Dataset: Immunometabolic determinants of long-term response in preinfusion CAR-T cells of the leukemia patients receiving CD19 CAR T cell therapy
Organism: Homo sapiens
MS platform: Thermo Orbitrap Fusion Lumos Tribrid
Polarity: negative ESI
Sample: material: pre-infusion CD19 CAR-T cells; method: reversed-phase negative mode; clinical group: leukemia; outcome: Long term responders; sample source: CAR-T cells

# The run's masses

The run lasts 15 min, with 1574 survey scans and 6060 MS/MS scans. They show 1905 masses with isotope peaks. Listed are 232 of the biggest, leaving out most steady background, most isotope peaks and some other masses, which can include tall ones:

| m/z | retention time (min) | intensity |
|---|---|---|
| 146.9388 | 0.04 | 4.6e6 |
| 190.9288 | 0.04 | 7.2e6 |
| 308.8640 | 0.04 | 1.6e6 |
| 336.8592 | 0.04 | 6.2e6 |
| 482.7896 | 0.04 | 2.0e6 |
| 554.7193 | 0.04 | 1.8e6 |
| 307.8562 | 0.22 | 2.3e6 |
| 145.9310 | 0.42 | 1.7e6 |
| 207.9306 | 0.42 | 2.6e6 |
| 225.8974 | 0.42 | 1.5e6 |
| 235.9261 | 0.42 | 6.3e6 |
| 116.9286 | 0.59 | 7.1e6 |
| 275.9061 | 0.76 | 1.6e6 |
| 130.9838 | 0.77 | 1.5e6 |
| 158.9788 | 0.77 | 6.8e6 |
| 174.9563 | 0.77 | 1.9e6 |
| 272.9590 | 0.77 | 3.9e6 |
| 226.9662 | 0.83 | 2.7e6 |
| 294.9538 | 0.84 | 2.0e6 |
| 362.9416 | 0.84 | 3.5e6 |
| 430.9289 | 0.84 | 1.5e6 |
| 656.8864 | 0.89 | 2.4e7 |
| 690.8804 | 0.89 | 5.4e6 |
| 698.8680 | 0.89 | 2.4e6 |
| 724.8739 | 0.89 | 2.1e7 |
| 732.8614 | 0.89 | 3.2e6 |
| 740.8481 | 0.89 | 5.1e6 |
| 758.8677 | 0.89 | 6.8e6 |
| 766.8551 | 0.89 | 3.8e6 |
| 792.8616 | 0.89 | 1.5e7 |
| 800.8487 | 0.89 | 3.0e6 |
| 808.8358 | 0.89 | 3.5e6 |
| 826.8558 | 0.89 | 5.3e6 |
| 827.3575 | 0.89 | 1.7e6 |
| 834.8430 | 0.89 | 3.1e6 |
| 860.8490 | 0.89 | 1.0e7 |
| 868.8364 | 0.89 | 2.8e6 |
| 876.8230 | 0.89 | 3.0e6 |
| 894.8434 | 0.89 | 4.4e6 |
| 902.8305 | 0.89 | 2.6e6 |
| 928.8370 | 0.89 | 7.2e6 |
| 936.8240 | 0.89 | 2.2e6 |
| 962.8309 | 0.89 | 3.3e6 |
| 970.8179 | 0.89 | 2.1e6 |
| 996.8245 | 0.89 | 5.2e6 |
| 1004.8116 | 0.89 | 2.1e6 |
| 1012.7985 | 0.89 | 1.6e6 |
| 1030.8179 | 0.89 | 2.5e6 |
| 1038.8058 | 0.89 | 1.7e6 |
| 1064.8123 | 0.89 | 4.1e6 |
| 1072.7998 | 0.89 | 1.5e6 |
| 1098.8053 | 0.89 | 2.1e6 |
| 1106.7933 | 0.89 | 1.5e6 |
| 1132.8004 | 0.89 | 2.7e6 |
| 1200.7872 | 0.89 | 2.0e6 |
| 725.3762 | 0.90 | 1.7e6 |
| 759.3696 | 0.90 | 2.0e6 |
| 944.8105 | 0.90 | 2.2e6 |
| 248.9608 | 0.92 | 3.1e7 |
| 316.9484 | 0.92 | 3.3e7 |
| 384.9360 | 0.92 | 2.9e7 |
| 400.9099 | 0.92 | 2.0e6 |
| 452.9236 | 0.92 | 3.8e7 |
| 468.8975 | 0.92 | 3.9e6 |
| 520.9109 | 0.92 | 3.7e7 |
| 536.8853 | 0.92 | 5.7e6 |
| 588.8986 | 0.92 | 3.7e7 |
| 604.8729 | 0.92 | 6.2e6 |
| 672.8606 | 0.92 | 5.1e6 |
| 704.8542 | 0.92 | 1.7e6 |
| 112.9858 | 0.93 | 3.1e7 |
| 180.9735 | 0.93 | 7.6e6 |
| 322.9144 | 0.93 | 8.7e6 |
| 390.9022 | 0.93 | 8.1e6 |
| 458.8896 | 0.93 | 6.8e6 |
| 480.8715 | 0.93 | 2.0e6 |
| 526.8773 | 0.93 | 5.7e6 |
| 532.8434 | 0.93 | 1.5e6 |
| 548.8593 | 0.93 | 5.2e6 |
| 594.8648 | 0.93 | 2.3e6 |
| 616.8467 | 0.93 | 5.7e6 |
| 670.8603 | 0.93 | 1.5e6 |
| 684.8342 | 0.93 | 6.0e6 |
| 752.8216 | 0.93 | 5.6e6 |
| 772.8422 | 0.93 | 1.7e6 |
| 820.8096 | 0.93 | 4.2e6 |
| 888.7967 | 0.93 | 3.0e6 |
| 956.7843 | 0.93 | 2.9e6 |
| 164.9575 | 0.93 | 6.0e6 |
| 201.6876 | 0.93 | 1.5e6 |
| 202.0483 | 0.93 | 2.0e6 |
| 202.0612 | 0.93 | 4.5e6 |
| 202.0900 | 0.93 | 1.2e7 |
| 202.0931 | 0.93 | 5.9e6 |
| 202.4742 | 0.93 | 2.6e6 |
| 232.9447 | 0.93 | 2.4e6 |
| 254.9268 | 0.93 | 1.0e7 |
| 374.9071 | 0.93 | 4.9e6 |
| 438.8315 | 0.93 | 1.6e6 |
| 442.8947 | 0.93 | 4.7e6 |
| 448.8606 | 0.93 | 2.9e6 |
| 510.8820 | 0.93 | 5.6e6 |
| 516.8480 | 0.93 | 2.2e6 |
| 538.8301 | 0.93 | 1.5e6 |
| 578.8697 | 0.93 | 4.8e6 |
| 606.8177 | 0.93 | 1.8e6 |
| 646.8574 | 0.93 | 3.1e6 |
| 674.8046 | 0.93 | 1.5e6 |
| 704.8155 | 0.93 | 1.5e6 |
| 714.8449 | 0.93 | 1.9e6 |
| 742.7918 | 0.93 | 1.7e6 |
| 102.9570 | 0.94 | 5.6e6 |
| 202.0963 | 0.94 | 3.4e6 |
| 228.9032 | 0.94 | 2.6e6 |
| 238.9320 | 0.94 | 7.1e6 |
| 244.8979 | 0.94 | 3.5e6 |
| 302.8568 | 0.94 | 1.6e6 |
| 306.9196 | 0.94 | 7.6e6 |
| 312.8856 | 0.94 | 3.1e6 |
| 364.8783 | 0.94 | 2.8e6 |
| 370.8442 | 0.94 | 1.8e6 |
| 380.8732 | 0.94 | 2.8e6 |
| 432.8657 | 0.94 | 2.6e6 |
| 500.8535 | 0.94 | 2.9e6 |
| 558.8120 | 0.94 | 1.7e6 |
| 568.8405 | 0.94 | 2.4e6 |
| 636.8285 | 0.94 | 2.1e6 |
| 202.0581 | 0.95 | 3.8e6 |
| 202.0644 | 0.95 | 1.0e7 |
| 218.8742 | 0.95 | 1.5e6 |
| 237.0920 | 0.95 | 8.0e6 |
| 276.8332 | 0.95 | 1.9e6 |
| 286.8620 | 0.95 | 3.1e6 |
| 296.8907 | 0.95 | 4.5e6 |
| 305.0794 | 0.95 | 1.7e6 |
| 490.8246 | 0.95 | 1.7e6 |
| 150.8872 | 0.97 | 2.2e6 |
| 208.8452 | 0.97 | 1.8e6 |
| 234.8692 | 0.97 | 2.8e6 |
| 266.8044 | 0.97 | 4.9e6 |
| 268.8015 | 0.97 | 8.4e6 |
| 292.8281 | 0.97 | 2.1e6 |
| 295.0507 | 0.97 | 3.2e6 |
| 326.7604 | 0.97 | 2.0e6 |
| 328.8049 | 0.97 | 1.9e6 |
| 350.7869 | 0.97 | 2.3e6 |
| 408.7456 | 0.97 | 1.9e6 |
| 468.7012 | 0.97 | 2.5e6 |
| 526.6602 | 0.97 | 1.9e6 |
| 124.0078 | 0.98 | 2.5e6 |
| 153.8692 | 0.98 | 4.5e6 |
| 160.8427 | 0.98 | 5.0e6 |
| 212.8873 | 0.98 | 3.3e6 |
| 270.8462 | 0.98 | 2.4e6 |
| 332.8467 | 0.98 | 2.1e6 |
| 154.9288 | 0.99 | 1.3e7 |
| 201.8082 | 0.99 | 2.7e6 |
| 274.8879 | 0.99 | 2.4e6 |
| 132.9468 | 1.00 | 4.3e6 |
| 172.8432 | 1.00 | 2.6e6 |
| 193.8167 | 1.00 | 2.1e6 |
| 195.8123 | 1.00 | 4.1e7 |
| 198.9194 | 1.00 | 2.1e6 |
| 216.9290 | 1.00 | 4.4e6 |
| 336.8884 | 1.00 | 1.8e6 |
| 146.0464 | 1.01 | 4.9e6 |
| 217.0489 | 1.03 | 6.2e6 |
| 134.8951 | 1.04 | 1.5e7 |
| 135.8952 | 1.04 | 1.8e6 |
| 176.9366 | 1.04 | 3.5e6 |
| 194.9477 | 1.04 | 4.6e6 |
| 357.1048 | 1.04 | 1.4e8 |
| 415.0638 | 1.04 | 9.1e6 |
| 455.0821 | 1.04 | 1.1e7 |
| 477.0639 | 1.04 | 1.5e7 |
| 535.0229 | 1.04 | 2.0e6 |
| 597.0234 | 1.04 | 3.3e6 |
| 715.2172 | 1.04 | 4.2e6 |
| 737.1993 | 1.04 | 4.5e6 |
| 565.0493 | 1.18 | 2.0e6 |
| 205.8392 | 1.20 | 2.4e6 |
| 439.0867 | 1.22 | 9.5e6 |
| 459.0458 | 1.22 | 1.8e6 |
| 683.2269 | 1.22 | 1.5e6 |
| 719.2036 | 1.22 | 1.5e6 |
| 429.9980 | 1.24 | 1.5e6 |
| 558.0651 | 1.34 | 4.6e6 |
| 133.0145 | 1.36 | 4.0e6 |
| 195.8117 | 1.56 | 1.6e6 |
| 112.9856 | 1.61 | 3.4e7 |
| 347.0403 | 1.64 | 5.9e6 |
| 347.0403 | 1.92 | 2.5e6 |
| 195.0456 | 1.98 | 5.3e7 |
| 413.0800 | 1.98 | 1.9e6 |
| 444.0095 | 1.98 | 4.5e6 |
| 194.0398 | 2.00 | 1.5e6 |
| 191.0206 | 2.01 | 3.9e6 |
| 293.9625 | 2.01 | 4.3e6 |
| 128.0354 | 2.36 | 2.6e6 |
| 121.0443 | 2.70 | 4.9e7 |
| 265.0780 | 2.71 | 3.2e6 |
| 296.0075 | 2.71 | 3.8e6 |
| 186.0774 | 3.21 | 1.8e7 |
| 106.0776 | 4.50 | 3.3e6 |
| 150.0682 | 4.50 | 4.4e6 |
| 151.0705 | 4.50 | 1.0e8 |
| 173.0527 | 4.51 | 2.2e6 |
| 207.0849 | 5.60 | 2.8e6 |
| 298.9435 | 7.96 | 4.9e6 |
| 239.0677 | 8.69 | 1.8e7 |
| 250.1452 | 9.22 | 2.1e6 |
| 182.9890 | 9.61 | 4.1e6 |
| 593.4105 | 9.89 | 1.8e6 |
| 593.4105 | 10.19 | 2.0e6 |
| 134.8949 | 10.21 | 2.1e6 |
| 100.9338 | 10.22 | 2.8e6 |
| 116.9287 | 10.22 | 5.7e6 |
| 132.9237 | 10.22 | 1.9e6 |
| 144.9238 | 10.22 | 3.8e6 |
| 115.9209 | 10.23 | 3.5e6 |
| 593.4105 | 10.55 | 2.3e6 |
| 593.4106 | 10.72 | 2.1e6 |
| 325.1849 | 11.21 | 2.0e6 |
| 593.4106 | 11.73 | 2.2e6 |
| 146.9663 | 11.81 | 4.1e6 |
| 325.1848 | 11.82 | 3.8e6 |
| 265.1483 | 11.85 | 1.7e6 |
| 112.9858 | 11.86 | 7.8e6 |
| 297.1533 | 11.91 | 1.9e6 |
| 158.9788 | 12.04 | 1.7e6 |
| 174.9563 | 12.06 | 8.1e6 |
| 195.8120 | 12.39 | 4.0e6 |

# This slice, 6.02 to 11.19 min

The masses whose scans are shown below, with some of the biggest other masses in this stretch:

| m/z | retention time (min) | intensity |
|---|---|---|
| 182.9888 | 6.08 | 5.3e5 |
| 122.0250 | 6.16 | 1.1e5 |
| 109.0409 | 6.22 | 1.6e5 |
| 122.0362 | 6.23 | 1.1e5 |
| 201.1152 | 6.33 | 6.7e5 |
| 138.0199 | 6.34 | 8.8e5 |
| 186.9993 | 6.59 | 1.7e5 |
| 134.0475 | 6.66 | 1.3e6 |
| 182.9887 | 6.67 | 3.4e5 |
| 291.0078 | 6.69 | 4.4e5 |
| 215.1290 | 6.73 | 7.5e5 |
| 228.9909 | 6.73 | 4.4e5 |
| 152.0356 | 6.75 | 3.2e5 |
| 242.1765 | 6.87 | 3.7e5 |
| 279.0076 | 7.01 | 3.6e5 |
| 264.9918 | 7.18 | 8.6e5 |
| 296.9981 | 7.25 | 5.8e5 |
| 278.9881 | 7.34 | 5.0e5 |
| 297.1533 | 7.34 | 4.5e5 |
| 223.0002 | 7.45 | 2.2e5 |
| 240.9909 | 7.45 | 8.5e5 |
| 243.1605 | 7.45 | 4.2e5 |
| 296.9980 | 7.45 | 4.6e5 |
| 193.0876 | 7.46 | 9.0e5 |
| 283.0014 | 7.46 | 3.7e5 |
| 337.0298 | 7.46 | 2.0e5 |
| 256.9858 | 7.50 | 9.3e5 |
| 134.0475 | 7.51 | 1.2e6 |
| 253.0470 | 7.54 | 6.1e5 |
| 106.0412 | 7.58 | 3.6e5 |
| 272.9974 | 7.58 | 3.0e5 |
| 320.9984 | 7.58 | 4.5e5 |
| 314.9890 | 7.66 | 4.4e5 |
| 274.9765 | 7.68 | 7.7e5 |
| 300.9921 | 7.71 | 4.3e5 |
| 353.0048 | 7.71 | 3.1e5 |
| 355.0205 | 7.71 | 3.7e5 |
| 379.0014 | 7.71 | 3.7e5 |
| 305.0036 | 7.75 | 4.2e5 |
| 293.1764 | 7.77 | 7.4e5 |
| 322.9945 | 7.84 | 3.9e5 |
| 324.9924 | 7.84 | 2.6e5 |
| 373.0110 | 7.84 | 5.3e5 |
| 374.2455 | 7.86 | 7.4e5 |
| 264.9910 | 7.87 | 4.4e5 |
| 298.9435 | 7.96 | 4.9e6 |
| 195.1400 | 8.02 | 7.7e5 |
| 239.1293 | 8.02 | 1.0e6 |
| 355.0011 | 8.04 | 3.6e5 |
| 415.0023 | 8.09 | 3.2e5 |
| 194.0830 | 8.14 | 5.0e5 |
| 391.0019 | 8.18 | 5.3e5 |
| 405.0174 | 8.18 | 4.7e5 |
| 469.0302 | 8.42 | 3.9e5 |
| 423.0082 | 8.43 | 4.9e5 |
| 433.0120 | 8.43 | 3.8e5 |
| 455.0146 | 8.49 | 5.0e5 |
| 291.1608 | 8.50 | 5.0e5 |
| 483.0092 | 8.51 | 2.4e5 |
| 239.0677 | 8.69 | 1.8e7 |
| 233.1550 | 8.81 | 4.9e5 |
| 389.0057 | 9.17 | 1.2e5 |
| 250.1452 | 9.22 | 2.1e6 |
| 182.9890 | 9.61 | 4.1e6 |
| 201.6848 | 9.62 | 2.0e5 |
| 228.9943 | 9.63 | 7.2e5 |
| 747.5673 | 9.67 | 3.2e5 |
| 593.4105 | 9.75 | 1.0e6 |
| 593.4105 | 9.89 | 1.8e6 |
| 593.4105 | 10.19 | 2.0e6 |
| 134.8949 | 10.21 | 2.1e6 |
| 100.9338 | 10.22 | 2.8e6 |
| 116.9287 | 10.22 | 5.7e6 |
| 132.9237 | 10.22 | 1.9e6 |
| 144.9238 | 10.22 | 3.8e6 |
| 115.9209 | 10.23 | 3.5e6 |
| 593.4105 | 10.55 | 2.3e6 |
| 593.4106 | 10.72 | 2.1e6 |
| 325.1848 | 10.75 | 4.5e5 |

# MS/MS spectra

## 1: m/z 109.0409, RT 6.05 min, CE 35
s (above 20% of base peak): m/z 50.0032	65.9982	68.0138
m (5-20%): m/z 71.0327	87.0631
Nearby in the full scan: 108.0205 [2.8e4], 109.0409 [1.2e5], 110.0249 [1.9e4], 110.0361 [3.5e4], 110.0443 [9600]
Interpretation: Ion C5H5N2O-, likely [M-H]- of C5H6N2O; structure open.
Peak assignments:
  50.0032 = C3N- (C2H5NO lost)
  65.9982 = C3NO- (C2H5N lost)
  68.0138 = C3H2NO- (C2H3N lost)

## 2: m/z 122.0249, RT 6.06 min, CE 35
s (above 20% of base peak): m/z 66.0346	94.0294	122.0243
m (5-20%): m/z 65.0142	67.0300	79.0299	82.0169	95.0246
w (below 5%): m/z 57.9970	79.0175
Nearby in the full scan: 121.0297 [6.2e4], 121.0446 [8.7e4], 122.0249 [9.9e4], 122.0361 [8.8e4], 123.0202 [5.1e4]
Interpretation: Ion C6H4NO2-, likely [M-H]- of C6H5NO2; structure open.
Possible structures for C6H5NO2 [M-H]- (probability):
  3-Hydroxyisonicotinaldehyde, O=Cc1ccncc1O: 9%
  1-ethenylpyrrole-2,3-dione, C=CN1C=CC(=O)C1=O: 4%
  4-oxo-1H-pyridine-2-carbaldehyde, O=Cc1cc(=O)cc[nH]1: 4%
  other: 83%
Peak assignments:
  66.0346 = C4H4N- (C2O2 lost)
  94.0294 = C5H4NO- (CO lost)
  122.0243 = precursor

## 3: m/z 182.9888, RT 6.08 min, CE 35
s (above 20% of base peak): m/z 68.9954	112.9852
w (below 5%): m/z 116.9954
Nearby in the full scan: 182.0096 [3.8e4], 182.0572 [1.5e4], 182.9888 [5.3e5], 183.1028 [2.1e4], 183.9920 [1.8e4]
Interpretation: Composition C3HF6O2-; not identified further. Class: Organooxygen compounds.
Peak assignments:
  68.9954 = CF3-
  112.9852 = C2F3O2- (CHF3 lost)

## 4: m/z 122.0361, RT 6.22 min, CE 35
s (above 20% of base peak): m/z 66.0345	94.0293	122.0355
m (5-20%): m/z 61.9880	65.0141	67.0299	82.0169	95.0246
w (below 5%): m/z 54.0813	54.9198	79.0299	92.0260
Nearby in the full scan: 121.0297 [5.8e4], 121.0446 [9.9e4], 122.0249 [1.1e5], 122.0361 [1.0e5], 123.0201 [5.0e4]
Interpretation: Ion C5H4N3O-, likely [M-H]- of C5H5N3O; structure open. The spectrum may be mixed.

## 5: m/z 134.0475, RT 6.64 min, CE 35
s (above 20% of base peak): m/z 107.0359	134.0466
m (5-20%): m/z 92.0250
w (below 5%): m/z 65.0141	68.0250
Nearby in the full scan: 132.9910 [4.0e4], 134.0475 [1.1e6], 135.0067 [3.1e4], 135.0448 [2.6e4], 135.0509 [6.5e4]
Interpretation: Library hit: Adenine; C5H5N5; [M-H]-; Nc1ncnc2[nH]cnc12. Belongs to Imidazopyrimidines.
Peak assignments:
  65.0141 = C3HN2- (C2H3N3 lost)
  92.0250 = C4H2N3- (CH2N2 lost)
  107.0359 = C4H3N4- (HCN lost)
  134.0466 = precursor

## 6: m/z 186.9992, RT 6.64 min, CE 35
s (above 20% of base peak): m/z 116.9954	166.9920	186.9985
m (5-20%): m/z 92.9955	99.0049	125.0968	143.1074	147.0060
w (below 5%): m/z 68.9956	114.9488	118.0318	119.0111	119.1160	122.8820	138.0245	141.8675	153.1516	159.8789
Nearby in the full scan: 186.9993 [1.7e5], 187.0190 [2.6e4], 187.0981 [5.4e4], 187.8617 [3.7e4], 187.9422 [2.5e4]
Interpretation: Composition C6HF6-; not identified further. Another ion of the same compound would help confirm this.
Peak assignments:
  92.9955 = C3F3- (C3HF3 lost)
  99.0049 = C5HF2- (CF4 lost)
  116.9954 = C5F3- (CHF3 lost)
  166.9920 = C6F5- (HF lost)
  186.9985 = precursor

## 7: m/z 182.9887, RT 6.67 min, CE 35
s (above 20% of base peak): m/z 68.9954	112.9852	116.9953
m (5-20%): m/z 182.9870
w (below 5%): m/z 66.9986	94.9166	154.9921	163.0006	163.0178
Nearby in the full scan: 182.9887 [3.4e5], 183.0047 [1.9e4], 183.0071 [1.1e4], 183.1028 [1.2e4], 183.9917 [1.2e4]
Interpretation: Composition C3HF6O2-; not identified further. Class: Organooxygen compounds.
Peak assignments:
  68.9954 = CF3-
  112.9852 = C2F3O2- (CHF3 lost)
  182.9870 = precursor

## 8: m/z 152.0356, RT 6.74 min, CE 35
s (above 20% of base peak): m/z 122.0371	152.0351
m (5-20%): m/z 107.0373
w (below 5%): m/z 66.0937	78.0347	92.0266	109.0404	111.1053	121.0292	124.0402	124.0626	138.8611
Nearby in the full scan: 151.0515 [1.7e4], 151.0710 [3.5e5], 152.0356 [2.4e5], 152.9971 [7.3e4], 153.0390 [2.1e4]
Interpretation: Ion C7H6NO3-, likely [M-H]- of C7H7NO3; structure open.

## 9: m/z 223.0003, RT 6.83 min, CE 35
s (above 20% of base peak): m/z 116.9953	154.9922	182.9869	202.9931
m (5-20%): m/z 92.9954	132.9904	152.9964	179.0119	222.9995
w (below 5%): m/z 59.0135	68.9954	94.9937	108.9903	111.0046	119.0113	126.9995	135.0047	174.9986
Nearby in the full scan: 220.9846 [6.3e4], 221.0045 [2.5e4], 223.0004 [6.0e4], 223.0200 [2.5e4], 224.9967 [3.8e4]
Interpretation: Ion C6H2F7O-, likely [M-H]- of C6H3F7O; structure open.
Peak assignments:
  68.9954 = CF3-
  92.9954 = C3F3-
  108.9903 = C3F3O-
  116.9953 = C5F3-
  152.9964 = C5HF4O- (CHF3 lost)
  202.9931 = C6HF6O- (HF lost)
  222.9995 = precursor

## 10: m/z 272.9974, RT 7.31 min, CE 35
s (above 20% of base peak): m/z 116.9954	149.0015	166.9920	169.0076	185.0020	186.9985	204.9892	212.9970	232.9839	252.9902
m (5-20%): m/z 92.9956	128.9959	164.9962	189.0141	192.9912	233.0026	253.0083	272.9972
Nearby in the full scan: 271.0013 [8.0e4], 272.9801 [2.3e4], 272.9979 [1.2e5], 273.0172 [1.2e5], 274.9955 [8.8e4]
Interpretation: Neutral losses: HF to 252.9902. The spectrum may be mixed.

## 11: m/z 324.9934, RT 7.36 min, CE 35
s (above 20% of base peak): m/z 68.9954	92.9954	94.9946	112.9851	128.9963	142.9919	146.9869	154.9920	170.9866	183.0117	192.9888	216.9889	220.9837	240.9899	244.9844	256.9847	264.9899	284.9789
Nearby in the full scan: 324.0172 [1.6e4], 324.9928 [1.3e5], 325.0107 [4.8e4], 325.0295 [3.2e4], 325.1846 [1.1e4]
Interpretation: Unknown.

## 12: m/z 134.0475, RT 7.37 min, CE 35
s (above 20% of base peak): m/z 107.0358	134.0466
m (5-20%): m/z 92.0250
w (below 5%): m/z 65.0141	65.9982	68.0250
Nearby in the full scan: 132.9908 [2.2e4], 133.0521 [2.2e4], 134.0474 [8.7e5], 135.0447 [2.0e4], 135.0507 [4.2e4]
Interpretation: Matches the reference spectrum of Adenine. Formula C5H5N5, ion [M-H]-, structure Nc1ncnc2[nH]cnc12.
Peak assignments:
  65.0141 = C3HN2- (C2H3N3 lost)
  92.0250 = C4H2N3- (CH2N2 lost)
  107.0358 = C4H3N4- (HCN lost)
  134.0466 = precursor

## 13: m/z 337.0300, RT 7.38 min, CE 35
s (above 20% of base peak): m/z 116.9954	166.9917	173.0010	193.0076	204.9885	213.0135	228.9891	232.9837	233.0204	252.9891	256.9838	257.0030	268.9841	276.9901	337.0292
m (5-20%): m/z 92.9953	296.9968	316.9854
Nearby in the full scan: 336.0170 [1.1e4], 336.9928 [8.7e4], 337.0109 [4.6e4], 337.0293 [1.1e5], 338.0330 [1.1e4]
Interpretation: Not annotated. The spectrum may be mixed.

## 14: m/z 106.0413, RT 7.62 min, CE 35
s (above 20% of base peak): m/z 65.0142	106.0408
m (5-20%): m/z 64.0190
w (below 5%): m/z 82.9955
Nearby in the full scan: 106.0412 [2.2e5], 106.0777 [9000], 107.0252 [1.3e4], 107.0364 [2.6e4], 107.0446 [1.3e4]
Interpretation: Best ion formula, uncertain: C5H4N3-. May be an in-source fragment.
Peak assignments:
  64.0190 = C4H2N- (CH2N2 lost)
  65.0142 = C3HN2- (C2H3N lost)
  106.0408 = precursor

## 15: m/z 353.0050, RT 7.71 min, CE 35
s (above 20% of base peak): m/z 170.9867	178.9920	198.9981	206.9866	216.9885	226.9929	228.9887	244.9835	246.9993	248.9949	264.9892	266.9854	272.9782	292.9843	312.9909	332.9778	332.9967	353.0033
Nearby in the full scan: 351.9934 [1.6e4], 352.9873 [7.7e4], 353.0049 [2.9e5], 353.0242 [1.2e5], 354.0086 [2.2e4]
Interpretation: Neutral losses: HF to 332.9967.

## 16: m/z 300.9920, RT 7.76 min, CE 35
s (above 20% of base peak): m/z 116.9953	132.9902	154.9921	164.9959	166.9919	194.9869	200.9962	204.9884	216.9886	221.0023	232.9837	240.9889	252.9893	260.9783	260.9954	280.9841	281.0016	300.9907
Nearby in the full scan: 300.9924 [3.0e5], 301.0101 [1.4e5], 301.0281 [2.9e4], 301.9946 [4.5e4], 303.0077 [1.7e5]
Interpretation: Neutral losses: HF to 280.9841.

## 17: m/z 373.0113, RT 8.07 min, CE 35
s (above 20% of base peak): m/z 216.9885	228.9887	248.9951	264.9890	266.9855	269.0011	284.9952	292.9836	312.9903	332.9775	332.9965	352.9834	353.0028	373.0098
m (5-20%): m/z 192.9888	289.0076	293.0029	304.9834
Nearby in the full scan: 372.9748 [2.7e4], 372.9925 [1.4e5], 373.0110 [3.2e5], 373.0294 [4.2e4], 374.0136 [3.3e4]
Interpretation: Likely metal adduct ion.

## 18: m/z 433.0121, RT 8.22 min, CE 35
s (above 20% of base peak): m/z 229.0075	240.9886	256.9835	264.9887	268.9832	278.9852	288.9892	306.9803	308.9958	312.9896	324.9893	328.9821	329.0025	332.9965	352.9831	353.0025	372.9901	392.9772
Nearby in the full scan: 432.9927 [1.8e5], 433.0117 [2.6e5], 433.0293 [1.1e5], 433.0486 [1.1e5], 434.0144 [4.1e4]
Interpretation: Neutral losses: C2H4O2 to 372.9901. The spectrum may be mixed.

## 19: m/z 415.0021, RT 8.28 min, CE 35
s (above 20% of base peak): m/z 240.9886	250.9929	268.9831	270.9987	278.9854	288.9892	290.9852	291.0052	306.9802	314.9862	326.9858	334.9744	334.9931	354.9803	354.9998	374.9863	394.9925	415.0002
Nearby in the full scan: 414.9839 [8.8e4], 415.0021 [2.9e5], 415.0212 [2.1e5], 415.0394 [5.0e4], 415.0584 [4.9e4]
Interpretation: Neutral losses: HF to 394.9925, C2H4O2 to 354.9803. The spectrum may be mixed.

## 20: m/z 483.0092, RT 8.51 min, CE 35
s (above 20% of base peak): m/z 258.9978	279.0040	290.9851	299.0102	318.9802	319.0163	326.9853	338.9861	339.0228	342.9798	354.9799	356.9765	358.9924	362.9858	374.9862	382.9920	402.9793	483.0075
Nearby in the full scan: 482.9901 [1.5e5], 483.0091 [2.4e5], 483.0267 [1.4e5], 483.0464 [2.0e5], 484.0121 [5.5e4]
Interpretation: Not annotated. The spectrum may be mixed.

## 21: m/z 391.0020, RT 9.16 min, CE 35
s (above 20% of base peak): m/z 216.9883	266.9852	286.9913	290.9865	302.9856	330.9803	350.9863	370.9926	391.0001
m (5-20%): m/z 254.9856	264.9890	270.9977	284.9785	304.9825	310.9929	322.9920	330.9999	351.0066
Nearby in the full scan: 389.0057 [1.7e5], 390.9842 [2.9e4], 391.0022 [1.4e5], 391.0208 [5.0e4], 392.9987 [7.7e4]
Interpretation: Neutral losses: HF to 370.9926, C2H4O2 to 330.9803.

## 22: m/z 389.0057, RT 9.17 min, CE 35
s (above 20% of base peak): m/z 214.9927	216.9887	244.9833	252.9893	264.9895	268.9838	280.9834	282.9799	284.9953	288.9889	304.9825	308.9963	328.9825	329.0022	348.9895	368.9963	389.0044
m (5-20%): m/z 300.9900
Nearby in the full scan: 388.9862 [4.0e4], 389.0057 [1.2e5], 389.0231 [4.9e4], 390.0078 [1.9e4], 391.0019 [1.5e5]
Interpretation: Neutral losses: HF to 368.9963, C2H4O2 to 328.9825.

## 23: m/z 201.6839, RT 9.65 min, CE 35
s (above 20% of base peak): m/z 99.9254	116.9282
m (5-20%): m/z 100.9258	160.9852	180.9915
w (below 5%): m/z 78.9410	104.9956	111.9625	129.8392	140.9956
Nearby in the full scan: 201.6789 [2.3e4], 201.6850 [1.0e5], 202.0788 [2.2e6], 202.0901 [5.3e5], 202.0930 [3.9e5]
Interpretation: Likely inorganic or metal-containing ion. The spectrum may be mixed.

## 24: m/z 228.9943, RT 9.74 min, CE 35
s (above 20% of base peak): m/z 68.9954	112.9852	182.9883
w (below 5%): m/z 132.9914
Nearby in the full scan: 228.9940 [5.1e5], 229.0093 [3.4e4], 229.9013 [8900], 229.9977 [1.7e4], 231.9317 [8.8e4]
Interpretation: Composition C4H3F6O4-; not identified further. Class: Organooxygen compounds.
Peak assignments:
  68.9954 = CF3-
  112.9852 = C2F3O2-
  182.9883 = C3HF6O2- (CH2O2 lost)

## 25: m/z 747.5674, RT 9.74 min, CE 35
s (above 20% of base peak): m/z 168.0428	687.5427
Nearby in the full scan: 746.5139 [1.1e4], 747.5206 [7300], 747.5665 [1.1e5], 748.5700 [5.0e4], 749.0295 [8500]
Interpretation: Level 3: SM 34:1;O2 | C39H79N2O6P | [M+HCOO]-.
Peak assignments:
  168.0428 = C4H11NO4P-
  687.5427 = C38H76N2O6P- (C2H4O2 lost)

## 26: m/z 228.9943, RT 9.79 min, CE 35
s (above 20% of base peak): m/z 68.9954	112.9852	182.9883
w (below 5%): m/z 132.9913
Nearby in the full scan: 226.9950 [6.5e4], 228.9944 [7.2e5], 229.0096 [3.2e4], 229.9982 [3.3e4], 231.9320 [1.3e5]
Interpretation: Composition C4H3F6O4-; not identified further. Class: Organooxygen compounds.
Peak assignments:
  68.9954 = CF3-
  112.9852 = C2F3O2-
  182.9883 = C3HF6O2- (CH2O2 lost)

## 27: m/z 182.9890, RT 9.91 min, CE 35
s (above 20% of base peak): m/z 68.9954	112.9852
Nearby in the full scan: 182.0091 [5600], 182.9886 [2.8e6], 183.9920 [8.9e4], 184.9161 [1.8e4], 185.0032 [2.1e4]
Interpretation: Composition C3HF6O2-; not identified further.
Peak assignments:
  68.9954 = CF3-
  112.9852 = C2F3O2- (CHF3 lost)

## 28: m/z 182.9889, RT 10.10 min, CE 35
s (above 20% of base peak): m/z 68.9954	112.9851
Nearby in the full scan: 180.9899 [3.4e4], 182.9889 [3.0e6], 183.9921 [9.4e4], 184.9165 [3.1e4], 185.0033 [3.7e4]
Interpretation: Composition C3HF6O2-; not identified further.
Peak assignments:
  68.9954 = CF3-
  112.9851 = C2F3O2- (CHF3 lost)

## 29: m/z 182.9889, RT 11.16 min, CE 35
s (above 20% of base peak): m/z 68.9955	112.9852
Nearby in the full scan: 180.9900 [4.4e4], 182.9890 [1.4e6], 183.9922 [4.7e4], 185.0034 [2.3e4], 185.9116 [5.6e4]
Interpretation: Composition C3HF6O2-; not identified further.
Peak assignments:
  68.9955 = CF3-
  112.9852 = C2F3O2- (CHF3 lost)

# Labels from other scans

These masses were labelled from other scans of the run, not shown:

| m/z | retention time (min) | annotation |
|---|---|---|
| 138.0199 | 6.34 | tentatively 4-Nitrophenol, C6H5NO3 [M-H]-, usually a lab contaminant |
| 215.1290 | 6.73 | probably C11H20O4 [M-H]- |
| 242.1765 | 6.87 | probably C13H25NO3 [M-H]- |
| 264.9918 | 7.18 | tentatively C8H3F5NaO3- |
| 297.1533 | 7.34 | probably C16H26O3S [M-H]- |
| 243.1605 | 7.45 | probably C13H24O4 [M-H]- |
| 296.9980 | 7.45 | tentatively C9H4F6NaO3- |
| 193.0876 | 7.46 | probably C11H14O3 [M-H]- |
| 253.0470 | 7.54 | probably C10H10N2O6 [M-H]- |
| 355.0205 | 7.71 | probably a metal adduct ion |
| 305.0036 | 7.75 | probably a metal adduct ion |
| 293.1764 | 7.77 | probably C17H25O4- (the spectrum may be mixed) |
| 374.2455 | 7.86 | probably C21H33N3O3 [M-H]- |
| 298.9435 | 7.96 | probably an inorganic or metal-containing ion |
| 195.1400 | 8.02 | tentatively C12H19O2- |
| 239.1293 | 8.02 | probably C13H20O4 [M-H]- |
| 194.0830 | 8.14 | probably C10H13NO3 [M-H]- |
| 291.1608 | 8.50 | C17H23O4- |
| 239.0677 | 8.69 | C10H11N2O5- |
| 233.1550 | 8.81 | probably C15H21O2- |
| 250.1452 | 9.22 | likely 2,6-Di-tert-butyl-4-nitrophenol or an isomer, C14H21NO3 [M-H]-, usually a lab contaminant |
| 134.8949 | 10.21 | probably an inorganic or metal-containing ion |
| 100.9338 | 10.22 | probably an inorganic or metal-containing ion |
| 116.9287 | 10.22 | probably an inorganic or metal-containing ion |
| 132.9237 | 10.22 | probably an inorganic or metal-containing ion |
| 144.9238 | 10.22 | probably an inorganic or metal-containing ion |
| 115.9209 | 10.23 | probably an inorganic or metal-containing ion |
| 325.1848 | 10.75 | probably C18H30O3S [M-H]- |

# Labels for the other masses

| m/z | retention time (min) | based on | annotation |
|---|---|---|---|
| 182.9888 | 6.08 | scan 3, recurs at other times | C3HF6O2- (perhaps background, or a peak's tail) |
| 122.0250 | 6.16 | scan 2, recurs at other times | probably C6H5NO2 [M-H]- (perhaps background, or a peak's tail) |
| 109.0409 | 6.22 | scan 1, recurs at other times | probably C5H6N2O [M-H]- (perhaps background, or a peak's tail) |
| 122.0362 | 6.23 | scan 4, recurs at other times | probably C5H5N3O [M-H]- (the spectrum may be mixed) (perhaps background, or a peak's tail) |
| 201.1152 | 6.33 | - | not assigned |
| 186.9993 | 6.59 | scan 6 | probably C6HF6- |
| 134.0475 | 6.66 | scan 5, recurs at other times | putatively Adenine, C5H5N5 [M-H]- (perhaps background, or a peak's tail) |
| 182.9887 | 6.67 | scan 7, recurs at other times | C3HF6O2- (perhaps background, or a peak's tail) |
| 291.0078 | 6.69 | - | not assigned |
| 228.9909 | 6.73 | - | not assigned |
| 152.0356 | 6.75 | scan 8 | probably C7H7NO3 [M-H]- |
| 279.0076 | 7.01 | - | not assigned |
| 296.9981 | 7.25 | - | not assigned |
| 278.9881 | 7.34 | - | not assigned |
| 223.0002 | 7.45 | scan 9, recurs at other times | probably C6H3F7O [M-H]- (perhaps background, or a peak's tail) |
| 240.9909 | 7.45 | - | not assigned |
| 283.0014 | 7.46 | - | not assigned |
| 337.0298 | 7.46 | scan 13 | not assigned |
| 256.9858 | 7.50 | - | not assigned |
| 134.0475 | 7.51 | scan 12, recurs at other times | putatively Adenine, C5H5N5 [M-H]- (perhaps background, or a peak's tail) |
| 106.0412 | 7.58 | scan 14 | tentatively C5H4N3- |
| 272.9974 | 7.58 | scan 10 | not assigned |
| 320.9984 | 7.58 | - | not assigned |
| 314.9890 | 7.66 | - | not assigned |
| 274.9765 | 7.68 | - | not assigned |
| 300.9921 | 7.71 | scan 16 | not assigned |
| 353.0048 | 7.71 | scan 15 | not assigned |
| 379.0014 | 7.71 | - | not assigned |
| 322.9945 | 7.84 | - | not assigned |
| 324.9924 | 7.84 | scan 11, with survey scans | probably an isotope peak of 322.9945 |
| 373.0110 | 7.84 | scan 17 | probably a metal adduct ion |
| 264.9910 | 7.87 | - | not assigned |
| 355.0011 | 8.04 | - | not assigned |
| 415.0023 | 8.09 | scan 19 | not assigned |
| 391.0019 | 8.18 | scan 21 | not assigned |
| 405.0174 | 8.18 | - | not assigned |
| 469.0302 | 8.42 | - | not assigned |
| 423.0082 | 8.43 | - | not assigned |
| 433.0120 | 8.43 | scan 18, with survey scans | probably an isotope peak of 431.0144 |
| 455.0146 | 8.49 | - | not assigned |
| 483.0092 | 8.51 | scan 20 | not assigned |
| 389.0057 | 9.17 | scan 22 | not assigned |
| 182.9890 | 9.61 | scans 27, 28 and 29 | C3HF6O2- |
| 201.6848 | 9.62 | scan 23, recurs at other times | probably an inorganic or metal-containing ion (perhaps background, or a peak's tail) |
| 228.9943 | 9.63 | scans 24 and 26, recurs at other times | C4H3F6O4- (perhaps background, or a peak's tail) |
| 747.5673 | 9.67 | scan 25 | SM 34:1;O2, C39H79N2O6P [M+HCOO]- |
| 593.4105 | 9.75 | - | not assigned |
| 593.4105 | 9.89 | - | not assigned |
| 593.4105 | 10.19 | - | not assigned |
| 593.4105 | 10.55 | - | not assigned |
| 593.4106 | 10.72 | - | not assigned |